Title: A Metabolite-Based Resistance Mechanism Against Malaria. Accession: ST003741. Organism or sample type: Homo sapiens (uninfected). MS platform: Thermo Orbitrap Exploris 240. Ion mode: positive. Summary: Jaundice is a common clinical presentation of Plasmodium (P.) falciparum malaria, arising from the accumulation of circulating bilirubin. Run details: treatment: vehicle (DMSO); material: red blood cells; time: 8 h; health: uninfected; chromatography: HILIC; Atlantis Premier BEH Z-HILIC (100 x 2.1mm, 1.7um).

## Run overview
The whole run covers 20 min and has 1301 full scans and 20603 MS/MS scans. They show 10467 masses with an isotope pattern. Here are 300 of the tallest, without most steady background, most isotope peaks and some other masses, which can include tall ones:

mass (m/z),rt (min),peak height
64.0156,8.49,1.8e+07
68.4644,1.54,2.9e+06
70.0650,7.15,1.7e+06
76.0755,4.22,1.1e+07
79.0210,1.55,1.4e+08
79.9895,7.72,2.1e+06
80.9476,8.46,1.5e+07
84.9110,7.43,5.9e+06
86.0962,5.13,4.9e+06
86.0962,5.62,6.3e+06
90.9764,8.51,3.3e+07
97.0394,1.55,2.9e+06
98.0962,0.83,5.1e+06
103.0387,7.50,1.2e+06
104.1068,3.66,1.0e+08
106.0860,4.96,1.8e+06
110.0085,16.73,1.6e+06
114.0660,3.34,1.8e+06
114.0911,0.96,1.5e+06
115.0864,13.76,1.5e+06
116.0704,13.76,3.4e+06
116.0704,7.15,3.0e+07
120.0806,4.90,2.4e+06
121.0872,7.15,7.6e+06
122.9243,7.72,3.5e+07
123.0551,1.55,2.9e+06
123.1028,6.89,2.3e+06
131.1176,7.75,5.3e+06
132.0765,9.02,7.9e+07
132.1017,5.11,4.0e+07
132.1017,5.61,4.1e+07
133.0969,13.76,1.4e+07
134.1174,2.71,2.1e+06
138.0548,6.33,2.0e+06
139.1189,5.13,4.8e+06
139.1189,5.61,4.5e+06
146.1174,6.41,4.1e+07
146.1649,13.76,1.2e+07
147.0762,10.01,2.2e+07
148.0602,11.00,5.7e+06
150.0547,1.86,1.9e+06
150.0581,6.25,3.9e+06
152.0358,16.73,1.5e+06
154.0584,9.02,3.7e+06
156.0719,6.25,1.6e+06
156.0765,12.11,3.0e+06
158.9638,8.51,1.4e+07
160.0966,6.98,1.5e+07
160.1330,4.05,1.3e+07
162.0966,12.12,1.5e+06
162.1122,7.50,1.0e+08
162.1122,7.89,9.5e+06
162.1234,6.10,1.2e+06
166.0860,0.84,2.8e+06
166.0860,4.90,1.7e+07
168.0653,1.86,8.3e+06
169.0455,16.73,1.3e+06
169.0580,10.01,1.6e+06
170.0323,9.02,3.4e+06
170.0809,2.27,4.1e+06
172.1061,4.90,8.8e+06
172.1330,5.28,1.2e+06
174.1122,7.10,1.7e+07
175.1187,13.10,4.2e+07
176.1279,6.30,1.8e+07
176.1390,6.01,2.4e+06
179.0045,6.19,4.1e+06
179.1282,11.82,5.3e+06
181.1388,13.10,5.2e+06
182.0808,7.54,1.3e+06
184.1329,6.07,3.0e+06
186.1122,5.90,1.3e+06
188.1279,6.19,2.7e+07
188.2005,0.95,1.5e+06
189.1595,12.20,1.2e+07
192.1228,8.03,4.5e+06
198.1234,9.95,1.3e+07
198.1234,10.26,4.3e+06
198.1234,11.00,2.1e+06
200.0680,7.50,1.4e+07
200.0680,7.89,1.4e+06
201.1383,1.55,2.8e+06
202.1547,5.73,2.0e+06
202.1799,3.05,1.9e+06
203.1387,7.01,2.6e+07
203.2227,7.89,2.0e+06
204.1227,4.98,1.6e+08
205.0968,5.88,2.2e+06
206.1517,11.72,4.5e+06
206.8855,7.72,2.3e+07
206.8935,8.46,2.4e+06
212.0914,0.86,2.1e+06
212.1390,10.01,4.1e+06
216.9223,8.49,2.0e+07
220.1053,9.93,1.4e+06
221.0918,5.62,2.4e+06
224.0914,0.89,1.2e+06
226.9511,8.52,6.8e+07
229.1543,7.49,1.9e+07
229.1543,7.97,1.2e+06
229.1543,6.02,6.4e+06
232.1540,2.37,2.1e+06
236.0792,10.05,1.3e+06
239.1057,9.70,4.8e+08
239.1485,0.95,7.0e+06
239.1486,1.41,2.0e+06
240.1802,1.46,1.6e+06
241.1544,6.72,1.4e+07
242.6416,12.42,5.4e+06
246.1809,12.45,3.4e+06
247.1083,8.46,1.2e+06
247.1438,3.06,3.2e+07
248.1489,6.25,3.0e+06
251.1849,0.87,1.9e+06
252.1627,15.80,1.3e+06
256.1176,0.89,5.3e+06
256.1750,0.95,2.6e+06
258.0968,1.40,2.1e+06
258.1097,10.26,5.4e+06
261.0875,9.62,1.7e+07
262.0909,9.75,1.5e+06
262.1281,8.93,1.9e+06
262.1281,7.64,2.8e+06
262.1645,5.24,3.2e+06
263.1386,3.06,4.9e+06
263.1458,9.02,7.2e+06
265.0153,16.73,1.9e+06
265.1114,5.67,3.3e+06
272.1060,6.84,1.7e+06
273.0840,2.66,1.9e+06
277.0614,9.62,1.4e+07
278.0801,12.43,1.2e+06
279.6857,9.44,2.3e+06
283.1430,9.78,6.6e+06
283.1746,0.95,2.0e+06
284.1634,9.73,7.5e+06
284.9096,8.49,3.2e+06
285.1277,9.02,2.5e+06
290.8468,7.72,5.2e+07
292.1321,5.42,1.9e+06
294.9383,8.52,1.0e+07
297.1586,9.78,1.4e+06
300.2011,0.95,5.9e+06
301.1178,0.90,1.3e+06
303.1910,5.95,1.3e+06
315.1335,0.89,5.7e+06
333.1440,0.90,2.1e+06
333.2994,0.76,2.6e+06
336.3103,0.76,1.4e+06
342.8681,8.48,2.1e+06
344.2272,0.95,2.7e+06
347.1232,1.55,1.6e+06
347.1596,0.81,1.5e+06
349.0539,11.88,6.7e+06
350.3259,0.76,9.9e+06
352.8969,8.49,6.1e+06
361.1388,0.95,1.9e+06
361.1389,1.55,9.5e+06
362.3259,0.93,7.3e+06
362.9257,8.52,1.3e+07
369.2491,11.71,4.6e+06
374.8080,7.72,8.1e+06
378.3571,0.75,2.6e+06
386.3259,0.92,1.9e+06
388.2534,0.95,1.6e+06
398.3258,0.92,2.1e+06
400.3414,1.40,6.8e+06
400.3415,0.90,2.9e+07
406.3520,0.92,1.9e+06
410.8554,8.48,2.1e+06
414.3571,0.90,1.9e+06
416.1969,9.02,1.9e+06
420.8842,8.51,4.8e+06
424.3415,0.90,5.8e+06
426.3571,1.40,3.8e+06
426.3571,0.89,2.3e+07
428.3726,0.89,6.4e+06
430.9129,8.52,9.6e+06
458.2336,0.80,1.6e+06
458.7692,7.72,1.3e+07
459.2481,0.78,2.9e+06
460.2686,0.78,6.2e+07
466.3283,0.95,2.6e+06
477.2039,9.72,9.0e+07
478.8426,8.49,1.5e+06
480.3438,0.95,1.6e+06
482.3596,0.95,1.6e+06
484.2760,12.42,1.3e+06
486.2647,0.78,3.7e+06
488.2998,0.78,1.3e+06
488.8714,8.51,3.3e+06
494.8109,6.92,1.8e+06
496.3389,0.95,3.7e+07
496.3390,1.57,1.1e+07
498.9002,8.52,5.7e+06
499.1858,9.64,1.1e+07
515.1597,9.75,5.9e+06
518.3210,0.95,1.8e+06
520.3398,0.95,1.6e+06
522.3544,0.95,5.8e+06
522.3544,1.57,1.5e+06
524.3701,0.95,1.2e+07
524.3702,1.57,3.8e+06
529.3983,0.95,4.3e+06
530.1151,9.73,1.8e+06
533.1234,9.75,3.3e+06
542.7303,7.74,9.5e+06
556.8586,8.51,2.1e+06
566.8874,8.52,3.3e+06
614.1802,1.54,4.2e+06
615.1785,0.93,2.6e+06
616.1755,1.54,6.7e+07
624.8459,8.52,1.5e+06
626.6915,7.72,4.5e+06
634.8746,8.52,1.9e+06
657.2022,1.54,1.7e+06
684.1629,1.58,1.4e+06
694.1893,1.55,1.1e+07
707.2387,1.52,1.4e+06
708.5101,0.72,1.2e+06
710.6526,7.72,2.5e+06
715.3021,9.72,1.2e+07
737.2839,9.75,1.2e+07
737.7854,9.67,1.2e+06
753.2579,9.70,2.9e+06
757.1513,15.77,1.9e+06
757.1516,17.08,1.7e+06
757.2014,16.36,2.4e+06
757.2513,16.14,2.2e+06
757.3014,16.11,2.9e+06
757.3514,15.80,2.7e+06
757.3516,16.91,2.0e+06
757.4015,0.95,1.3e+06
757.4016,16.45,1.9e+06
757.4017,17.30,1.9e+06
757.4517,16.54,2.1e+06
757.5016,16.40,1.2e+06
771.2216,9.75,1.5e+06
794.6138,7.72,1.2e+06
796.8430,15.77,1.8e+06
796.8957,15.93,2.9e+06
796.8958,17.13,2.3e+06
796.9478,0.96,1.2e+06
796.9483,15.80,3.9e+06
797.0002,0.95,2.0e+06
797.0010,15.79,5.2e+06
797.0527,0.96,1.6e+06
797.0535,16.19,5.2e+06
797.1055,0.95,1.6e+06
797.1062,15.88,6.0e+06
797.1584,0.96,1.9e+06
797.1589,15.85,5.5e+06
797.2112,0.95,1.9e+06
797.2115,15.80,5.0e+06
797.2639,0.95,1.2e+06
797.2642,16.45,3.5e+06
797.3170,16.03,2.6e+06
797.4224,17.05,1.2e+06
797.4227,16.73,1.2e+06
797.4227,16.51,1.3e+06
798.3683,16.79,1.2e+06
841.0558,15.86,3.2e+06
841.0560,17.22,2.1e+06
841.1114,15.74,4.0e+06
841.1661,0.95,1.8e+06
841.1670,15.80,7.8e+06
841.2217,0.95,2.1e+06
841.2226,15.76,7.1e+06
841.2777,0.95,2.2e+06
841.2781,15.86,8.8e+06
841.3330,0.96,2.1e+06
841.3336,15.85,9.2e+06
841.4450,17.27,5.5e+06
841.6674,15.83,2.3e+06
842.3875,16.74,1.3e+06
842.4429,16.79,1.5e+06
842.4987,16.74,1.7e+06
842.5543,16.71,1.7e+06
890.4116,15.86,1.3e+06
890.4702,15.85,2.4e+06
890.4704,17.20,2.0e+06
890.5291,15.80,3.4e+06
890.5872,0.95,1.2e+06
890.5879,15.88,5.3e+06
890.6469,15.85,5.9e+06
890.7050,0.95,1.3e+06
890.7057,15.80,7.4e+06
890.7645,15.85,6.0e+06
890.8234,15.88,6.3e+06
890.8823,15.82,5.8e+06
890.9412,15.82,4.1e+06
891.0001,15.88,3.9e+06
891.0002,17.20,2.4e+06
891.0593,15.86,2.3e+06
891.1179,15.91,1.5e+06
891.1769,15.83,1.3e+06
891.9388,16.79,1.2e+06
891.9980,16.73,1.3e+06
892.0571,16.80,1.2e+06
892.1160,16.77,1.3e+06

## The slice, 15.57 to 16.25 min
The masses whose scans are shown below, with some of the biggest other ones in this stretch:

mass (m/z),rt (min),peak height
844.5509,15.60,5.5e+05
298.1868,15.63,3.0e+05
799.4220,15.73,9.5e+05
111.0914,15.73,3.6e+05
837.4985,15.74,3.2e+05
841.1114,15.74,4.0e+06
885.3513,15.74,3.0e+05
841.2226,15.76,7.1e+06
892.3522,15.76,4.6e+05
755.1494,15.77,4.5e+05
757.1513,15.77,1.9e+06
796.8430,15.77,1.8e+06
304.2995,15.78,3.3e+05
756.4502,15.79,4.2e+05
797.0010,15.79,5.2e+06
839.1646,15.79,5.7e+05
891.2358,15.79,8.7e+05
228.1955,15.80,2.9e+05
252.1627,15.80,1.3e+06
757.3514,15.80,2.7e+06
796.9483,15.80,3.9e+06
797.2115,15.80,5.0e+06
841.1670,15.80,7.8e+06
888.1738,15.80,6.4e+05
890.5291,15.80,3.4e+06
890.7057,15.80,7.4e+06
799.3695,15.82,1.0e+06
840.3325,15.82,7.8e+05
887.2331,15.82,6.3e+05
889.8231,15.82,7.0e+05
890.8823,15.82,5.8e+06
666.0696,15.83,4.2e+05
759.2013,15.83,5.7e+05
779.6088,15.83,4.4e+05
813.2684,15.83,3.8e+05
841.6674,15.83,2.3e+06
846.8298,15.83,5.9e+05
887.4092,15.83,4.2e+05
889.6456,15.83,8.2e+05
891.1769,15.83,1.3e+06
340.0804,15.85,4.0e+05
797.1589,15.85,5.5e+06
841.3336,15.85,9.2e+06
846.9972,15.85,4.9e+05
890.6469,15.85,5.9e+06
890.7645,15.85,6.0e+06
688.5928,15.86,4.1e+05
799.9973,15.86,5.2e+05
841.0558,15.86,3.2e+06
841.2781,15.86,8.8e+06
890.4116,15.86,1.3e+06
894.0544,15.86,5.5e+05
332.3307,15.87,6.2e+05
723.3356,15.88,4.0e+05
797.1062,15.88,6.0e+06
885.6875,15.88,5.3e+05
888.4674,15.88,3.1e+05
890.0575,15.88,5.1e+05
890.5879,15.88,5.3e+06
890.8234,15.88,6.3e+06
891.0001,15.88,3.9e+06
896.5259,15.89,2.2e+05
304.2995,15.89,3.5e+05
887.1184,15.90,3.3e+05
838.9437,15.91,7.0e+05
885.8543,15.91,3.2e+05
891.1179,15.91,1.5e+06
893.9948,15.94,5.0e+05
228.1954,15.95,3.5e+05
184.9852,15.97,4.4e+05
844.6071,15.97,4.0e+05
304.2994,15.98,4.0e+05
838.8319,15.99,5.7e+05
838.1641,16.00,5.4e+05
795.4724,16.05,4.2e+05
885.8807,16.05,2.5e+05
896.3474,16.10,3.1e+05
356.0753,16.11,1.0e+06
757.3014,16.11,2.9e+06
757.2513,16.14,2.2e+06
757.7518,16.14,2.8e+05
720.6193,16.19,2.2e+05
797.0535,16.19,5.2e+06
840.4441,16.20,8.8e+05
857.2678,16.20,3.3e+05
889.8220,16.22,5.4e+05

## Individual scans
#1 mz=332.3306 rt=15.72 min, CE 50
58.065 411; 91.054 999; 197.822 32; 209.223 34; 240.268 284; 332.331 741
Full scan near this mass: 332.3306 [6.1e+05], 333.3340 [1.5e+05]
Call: Ion formula C23H42N+; adduct and structure open. Confidence 1.00.
Assigned peaks:
- m/z 58.065 C3H8N+
- m/z 91.054 C7H7+
- m/z 240.268 C16H34N+ (C7H8 lost)
- m/z 332.331 C23H42N+ precursor

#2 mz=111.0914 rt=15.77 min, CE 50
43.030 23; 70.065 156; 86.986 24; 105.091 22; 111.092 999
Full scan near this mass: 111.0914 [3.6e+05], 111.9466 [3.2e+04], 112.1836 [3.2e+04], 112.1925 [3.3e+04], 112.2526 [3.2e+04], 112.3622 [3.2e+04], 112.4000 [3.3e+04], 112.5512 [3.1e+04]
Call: Ion formula C6H11N2+; adduct and structure open. Confidence 0.99.
Assigned peaks:
- m/z 70.065 C4H8N+ (C2H3N lost)
- m/z 111.092 C6H11N2+ precursor

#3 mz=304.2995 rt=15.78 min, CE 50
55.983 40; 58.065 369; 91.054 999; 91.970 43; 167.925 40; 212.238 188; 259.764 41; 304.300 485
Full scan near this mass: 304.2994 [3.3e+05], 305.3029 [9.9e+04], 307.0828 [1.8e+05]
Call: Ion formula C21H38N+; adduct and structure open. Confidence 1.00.
Assigned peaks:
- m/z 58.065 C3H8N+
- m/z 91.054 C7H7+
- m/z 212.238 C14H30N+ (C7H8 lost)
- m/z 304.300 C21H38N+ precursor

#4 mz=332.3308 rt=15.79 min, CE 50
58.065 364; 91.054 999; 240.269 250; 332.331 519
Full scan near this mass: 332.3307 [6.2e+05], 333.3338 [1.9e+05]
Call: Ion formula C23H42N+; adduct and structure open. Confidence 1.00.
Assigned peaks:
- m/z 58.065 C3H8N+
- m/z 91.054 C7H7+
- m/z 240.269 C16H34N+ (C7H8 lost)
- m/z 332.331 C23H42N+ precursor

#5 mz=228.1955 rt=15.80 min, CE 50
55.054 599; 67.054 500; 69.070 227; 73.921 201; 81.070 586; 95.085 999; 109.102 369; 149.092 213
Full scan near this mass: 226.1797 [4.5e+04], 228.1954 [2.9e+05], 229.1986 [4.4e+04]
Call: Ion formula C13H26NO2+; adduct and structure open. Confidence 1.00.
Assigned peaks:
- m/z 55.054 C4H7+ (C9H19NO2 lost)
- m/z 67.054 C5H7+ (C8H19NO2 lost)
- m/z 69.070 C5H9+ (C8H17NO2 lost)
- m/z 81.070 C6H9+ (C7H17NO2 lost)
- m/z 95.085 C7H11+ (C6H15NO2 lost)
- m/z 109.102 C8H13+ (C5H13NO2 lost)

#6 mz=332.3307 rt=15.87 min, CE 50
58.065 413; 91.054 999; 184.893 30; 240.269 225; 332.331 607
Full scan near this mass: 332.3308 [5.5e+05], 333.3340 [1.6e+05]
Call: [M]+ of C23H42N: Benzyl-dimethyl-tetradecylammonium, CCCCCCCCCCCCCC[N+](C)(C)Cc1ccccc1, or an isomer much like it. Confidence 0.96. Likely class: Benzene and substituted derivatives.
Assigned peaks:
- m/z 58.065 C3H8N+
- m/z 91.054 C7H7+
- m/z 240.269 C16H34N+ (C7H8 lost)
- m/z 332.331 C23H42N+ precursor

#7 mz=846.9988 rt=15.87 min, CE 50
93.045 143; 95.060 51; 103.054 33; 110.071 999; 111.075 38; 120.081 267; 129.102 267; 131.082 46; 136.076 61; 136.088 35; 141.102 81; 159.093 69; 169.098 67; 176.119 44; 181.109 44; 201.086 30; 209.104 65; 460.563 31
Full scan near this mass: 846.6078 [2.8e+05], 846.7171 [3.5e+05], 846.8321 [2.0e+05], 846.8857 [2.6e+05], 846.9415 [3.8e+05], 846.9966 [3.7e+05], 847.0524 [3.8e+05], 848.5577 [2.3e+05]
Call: Low-mass fragments fit 141.102 C7H13N2O+, 129.102 C6H13N2O+, 120.081 C8H10N+, 110.071 C5H8N3+, 95.060 C5H7N2+, 93.045 C5H5N2+. The spectrum may be mixed.

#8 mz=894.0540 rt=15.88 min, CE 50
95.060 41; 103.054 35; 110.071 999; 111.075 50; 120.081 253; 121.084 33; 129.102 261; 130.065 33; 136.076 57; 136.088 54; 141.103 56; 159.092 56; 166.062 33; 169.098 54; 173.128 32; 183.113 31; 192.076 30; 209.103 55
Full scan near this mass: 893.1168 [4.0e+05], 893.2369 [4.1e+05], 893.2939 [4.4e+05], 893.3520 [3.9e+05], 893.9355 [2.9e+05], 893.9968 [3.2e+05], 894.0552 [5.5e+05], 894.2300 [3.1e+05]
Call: Low-mass fragments fit 169.098 C8H13N2O2+, 141.103 C7H13N2O+, 136.076 C8H10NO+, 129.102 C6H13N2O+, 120.081 C8H10N+, 110.071 C5H8N3+. The spectrum may be mixed.

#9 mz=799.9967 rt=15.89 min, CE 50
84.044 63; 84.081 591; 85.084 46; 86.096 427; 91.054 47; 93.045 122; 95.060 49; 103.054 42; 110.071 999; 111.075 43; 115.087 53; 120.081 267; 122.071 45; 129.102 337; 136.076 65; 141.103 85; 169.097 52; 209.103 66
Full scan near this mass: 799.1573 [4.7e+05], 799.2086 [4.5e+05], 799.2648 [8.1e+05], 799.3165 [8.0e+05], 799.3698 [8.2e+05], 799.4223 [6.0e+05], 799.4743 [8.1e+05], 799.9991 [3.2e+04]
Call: Low-mass fragments fit 169.097 C8H13N2O2+, 141.103 C7H13N2O+, 136.076 C8H10NO+, 129.102 C6H13N2O+, 120.081 C8H10N+, 115.087 C5H11N2O+, 110.071 C5H8N3+, 93.045 C5H5N2+, 86.096 C5H12N+, 84.081 C5H10N+, 84.044 C4H6NO+. The spectrum may be mixed.

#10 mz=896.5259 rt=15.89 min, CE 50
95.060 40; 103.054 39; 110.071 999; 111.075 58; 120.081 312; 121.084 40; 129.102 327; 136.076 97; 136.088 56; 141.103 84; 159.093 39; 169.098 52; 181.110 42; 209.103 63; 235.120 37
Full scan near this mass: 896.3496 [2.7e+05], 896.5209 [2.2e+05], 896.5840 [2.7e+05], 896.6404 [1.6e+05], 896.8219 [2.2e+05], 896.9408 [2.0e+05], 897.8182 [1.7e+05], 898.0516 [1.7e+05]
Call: Low-mass fragments fit 141.103 C7H13N2O+, 136.076 C8H10NO+, 129.102 C6H13N2O+, 120.081 C8H10N+, 110.071 C5H8N3+. The spectrum may be mixed.

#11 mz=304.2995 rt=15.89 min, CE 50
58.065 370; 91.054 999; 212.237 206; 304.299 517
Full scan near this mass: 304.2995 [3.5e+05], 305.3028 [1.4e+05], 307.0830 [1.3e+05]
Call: [M]+ of C21H38N: Benzododecinium, CCCCCCCCCCCC[N+](C)(C)Cc1ccccc1, or an isomer much like it. Confidence 0.97.
Assigned peaks:
- m/z 58.065 C3H8N+
- m/z 91.054 C7H7+
- m/z 212.237 C14H30N+ (C7H8 lost)
- m/z 304.299 C21H38N+ precursor

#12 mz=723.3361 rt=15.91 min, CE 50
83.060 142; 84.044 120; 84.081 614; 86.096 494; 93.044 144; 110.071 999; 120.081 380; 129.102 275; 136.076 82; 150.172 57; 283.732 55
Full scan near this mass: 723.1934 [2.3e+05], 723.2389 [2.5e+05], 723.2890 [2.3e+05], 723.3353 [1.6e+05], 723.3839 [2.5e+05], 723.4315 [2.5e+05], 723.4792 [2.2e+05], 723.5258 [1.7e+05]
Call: Low-mass fragments fit 136.076 C8H10NO+, 129.102 C6H13N2O+, 120.081 C8H10N+, 110.071 C5H8N3+, 93.044 C5H5N2+, 86.096 C5H12N+, 84.081 C5H10N+, 84.044 C4H6NO+, 83.060 C4H7N2+. The spectrum may be mixed.

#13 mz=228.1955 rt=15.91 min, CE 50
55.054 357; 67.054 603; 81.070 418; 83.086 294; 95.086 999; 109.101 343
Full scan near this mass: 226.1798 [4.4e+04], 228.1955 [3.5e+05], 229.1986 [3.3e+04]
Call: Ion formula C13H26NO2+; adduct and structure open. Confidence 1.00.
Assigned peaks:
- m/z 55.054 C4H7+ (C9H19NO2 lost)
- m/z 67.054 C5H7+ (C8H19NO2 lost)
- m/z 81.070 C6H9+ (C7H17NO2 lost)
- m/z 83.086 C6H11+ (C7H15NO2 lost)
- m/z 95.086 C7H11+ (C6H15NO2 lost)
- m/z 109.101 C8H13+ (C5H13NO2 lost)

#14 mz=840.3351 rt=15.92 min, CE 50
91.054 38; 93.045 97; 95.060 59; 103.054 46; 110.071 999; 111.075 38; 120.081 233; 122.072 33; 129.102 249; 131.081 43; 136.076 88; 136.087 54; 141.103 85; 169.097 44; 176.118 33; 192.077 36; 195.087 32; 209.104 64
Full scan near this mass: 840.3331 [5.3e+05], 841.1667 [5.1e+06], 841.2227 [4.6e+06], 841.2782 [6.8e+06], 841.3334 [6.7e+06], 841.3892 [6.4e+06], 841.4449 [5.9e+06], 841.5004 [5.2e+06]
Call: Reads as multiply charged ion. Another ion of the same compound would help confirm this. Confidence 0.90. The spectrum may be mixed.

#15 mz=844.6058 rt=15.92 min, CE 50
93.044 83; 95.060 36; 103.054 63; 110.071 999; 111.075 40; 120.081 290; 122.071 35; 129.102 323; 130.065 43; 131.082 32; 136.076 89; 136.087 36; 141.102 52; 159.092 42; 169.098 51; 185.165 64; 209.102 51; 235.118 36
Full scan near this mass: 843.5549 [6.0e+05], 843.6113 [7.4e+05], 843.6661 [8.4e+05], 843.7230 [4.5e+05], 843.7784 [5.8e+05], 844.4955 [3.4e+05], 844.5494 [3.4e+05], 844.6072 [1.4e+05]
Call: Low-mass fragments fit 141.102 C7H13N2O+, 136.076 C8H10NO+, 129.102 C6H13N2O+, 120.081 C8H10N+, 110.071 C5H8N3+, 103.054 C8H7+, 93.044 C5H5N2+. The spectrum may be mixed.

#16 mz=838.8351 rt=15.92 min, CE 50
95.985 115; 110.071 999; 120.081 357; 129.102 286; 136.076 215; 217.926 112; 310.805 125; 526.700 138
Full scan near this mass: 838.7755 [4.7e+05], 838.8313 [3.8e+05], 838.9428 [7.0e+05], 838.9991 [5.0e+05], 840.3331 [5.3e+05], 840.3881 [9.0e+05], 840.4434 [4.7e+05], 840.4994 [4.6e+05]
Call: Low-mass fragments fit 136.076 C8H10NO+, 129.102 C6H13N2O+, 120.081 C8H10N+, 110.071 C5H8N3+. The spectrum may be mixed.

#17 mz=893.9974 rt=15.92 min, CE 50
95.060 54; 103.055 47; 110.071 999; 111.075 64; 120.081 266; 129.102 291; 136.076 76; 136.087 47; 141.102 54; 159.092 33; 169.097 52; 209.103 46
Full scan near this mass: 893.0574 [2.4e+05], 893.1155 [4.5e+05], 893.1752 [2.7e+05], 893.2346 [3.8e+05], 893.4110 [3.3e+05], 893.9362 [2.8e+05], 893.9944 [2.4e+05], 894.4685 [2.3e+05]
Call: Low-mass fragments fit 169.097 C8H13N2O2+, 141.102 C7H13N2O+, 136.076 C8H10NO+, 129.102 C6H13N2O+, 120.081 C8H10N+, 110.071 C5H8N3+, 95.060 C5H7N2+. The spectrum may be mixed.

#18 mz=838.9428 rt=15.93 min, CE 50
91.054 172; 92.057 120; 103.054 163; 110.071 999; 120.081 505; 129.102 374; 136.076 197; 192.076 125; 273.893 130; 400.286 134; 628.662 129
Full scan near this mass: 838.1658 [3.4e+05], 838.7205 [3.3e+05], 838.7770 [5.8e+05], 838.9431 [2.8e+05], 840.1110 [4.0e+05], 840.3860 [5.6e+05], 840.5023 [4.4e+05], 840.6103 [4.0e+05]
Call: Low-mass fragments fit 129.102 C6H13N2O+, 120.081 C8H10N+, 110.071 C5H8N3+, 103.054 C8H7+, 91.054 C7H7+. The spectrum may be mixed.

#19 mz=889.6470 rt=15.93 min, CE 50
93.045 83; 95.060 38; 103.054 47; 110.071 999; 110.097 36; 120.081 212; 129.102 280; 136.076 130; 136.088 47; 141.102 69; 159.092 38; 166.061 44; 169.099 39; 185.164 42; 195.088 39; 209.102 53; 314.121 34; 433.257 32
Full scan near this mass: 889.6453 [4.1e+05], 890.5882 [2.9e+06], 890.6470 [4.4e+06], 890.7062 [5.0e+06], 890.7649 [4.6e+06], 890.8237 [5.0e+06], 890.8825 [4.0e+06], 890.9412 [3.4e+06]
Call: Low-mass fragments fit 141.102 C7H13N2O+, 129.102 C6H13N2O+, 120.081 C8H10N+, 110.071 C5H8N3+, 93.045 C5H5N2+. The spectrum may be mixed.

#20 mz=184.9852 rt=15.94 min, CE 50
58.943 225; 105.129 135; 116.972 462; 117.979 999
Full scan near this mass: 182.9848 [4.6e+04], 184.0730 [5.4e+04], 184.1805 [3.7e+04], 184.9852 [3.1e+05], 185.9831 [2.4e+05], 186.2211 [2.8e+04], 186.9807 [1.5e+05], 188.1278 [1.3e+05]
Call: Reads as inorganic or metal-containing ion. Confidence 0.65.

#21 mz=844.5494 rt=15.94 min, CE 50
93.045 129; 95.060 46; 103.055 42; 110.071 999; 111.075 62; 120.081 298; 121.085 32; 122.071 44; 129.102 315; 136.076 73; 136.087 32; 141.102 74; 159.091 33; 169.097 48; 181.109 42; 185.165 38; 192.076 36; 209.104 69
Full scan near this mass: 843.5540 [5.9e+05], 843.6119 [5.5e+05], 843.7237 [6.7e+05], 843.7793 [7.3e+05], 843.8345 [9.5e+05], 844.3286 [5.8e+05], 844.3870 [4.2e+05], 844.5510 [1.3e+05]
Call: Low-mass fragments fit 141.102 C7H13N2O+, 136.076 C8H10NO+, 129.102 C6H13N2O+, 120.081 C8H10N+, 110.071 C5H8N3+, 93.045 C5H5N2+. The spectrum may be mixed.

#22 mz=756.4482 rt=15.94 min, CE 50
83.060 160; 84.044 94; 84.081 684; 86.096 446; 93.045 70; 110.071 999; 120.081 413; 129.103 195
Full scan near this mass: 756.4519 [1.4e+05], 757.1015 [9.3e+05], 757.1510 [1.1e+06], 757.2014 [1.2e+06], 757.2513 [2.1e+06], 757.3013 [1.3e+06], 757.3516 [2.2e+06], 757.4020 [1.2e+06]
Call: Low-mass fragments fit 120.081 C8H10N+, 110.071 C5H8N3+, 93.045 C5H5N2+, 86.096 C5H12N+, 84.081 C5H10N+, 84.044 C4H6NO+, 83.060 C4H7N2+. The spectrum may be mixed.

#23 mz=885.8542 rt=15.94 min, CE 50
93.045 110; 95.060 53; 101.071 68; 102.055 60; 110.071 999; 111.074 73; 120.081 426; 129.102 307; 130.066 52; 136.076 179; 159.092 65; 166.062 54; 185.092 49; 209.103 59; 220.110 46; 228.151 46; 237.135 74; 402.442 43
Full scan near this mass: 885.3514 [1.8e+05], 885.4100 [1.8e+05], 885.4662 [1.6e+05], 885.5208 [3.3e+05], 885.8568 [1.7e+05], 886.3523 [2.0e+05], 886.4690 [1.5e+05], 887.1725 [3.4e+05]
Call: Low-mass fragments fit 159.092 C10H11N2+, 136.076 C8H10NO+, 129.102 C6H13N2O+, 120.081 C8H10N+, 110.071 C5H8N3+, 102.055 C4H8NO2+, 101.071 C4H9N2O+, 95.060 C5H7N2+, 93.045 C5H5N2+. The spectrum may be mixed.

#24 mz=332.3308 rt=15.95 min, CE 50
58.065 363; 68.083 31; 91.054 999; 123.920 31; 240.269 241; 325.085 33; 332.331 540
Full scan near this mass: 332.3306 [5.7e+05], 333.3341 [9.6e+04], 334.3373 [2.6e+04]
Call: Ion formula C23H42N+; adduct and structure open. Confidence 1.00. Likely class: Benzene and substituted derivatives.
Assigned peaks:
- m/z 58.065 C3H8N+
- m/z 91.054 C7H7+
- m/z 240.269 C16H34N+ (C7H8 lost)
- m/z 332.331 C23H42N+ precursor

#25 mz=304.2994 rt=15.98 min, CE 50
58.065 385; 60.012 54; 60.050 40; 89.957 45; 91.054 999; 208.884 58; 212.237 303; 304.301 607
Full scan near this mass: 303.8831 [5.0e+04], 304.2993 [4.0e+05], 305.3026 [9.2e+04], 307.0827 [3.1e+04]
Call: Ion formula C21H38N+; adduct and structure open. Confidence 1.00.
Assigned peaks:
- m/z 58.065 C3H8N+
- m/z 91.054 C7H7+
- m/z 212.237 C14H30N+ (C7H8 lost)
- m/z 304.301 C21H38N+ precursor

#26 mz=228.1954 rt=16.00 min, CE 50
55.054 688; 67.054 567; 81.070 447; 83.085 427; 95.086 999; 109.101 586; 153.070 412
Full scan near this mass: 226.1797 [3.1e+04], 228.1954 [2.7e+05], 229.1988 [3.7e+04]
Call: Ion formula C13H26NO2+; adduct and structure open. Confidence 1.00.
Assigned peaks:
- m/z 55.054 C4H7+ (C9H19NO2 lost)
- m/z 67.054 C5H7+ (C8H19NO2 lost)
- m/z 81.070 C6H9+ (C7H17NO2 lost)
- m/z 83.085 C6H11+ (C7H15NO2 lost)
- m/z 95.086 C7H11+ (C6H15NO2 lost)
- m/z 109.101 C8H13+ (C5H13NO2 lost)

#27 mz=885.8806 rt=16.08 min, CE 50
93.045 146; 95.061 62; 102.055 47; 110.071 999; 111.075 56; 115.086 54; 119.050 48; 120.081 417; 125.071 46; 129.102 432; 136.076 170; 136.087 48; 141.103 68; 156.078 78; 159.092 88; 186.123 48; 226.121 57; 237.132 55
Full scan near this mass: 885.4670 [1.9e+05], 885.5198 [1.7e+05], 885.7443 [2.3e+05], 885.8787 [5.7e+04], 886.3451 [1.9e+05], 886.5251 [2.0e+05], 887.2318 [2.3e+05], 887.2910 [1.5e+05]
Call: Low-mass fragments fit 141.103 C7H13N2O+, 136.076 C8H10NO+, 129.102 C6H13N2O+, 120.081 C8H10N+, 115.086 C5H11N2O+, 110.071 C5H8N3+, 95.061 C5H7N2+, 93.045 C5H5N2+. The spectrum may be mixed.

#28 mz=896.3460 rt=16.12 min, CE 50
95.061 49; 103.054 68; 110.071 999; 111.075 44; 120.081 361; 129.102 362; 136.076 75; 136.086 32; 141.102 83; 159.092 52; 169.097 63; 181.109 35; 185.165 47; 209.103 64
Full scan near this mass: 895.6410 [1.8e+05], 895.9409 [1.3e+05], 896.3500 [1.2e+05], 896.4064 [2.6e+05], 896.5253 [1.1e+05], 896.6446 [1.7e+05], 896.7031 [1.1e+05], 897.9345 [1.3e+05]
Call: Low-mass fragments fit 169.097 C8H13N2O2+, 159.092 C10H11N2+, 141.102 C7H13N2O+, 136.076 C8H10NO+, 129.102 C6H13N2O+, 120.081 C8H10N+, 110.071 C5H8N3+, 103.054 C8H7+. The spectrum may be mixed.

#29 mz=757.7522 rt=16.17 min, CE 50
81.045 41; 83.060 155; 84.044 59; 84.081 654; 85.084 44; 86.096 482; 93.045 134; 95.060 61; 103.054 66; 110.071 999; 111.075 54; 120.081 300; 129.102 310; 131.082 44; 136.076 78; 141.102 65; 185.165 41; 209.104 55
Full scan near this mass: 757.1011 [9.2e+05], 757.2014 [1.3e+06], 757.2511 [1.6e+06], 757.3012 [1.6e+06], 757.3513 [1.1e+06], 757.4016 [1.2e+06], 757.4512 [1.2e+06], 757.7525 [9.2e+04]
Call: Low-mass fragments fit 141.102 C7H13N2O+, 136.076 C8H10NO+, 129.102 C6H13N2O+, 120.081 C8H10N+, 110.071 C5H8N3+, 103.054 C8H7+, 95.060 C5H7N2+, 93.045 C5H5N2+, 86.096 C5H12N+, 84.081 C5H10N+, 84.044 C4H6NO+, 83.060 C4H7N2+. The spectrum may be mixed.

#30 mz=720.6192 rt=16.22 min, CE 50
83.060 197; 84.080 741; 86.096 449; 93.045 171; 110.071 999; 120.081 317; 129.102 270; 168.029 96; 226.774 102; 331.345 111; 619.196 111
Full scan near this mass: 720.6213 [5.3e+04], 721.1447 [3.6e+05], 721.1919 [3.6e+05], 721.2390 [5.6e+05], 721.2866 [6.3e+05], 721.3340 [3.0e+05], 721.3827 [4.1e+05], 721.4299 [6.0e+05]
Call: Low-mass fragments fit 129.102 C6H13N2O+, 120.081 C8H10N+, 110.071 C5H8N3+, 93.045 C5H5N2+, 86.096 C5H12N+, 84.080 C5H10N+, 83.060 C4H7N2+. The spectrum may be mixed.

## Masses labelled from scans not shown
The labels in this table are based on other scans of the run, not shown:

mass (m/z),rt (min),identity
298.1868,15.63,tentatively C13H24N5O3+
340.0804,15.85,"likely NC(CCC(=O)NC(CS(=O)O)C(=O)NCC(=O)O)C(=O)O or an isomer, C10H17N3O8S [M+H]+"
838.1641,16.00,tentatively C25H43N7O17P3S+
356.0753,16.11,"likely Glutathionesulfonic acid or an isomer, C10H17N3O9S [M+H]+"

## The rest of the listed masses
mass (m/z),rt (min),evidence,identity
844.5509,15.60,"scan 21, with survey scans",probably an isotope peak of 844.2179
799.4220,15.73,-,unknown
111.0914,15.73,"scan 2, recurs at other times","C6H11N2+ (perhaps background, or a peak's tail)"
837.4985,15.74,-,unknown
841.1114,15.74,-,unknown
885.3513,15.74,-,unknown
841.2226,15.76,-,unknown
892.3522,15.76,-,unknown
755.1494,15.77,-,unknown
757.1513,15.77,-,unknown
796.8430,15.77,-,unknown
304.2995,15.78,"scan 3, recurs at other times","C21H38N+ (perhaps background, or a peak's tail)"
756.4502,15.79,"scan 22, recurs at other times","unknown (perhaps background, or a peak's tail)"
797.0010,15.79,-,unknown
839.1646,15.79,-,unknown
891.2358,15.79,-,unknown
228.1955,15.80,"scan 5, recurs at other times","C13H26NO2+ (perhaps background, or a peak's tail)"
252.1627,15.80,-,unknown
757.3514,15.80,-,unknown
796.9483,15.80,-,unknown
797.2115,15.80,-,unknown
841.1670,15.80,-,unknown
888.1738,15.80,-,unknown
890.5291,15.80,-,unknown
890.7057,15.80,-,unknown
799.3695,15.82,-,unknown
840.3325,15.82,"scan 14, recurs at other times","probably a multiply charged ion (perhaps background, or a peak's tail)"
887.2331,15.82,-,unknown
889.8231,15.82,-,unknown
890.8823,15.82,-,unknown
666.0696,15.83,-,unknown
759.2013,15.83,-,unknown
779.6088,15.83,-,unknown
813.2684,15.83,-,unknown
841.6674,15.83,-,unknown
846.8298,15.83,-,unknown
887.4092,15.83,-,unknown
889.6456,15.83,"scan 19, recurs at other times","unknown (perhaps background, or a peak's tail)"
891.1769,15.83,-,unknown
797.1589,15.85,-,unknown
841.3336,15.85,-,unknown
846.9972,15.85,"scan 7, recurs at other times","unknown (perhaps background, or a peak's tail)"
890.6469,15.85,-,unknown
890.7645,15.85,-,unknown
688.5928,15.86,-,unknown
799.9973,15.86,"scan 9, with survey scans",probably an isotope peak of 797.0010
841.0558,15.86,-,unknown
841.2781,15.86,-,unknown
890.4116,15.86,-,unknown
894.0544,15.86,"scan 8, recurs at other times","unknown (perhaps background, or a peak's tail)"
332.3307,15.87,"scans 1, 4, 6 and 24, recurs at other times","Benzyl-dimethyl-tetradecylammonium or an isomer, C23H42N [M]+, usually a lab contaminant (perhaps background, or a peak's tail)"
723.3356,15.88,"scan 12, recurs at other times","unknown (perhaps background, or a peak's tail)"
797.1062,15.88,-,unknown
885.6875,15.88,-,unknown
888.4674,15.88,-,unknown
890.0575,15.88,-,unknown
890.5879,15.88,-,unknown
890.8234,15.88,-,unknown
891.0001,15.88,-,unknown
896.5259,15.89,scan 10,unknown
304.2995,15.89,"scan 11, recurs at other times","Benzododecinium or an isomer, C21H38N [M]+, usually a lab contaminant (perhaps background, or a peak's tail)"
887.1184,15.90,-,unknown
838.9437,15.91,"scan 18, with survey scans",probably an isotope peak of 838.6098
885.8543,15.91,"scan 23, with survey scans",probably an isotope peak of 885.3515
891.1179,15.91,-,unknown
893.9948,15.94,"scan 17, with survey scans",probably an isotope peak of 891.0001
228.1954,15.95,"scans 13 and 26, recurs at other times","C13H26NO2+ (perhaps background, or a peak's tail)"
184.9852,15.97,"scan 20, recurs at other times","probably an inorganic or metal-containing ion (perhaps background, or a peak's tail)"
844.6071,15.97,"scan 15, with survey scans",probably an isotope peak of 843.6110
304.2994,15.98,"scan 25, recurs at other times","C21H38N+ (perhaps background, or a peak's tail)"
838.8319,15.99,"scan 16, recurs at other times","unknown (perhaps background, or a peak's tail)"
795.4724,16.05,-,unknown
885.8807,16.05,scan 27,unknown
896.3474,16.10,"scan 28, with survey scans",probably an isotope peak of 896.0078
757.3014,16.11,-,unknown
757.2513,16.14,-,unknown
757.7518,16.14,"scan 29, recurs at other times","unknown (perhaps background, or a peak's tail)"
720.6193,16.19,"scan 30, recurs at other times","unknown (perhaps background, or a peak's tail)"
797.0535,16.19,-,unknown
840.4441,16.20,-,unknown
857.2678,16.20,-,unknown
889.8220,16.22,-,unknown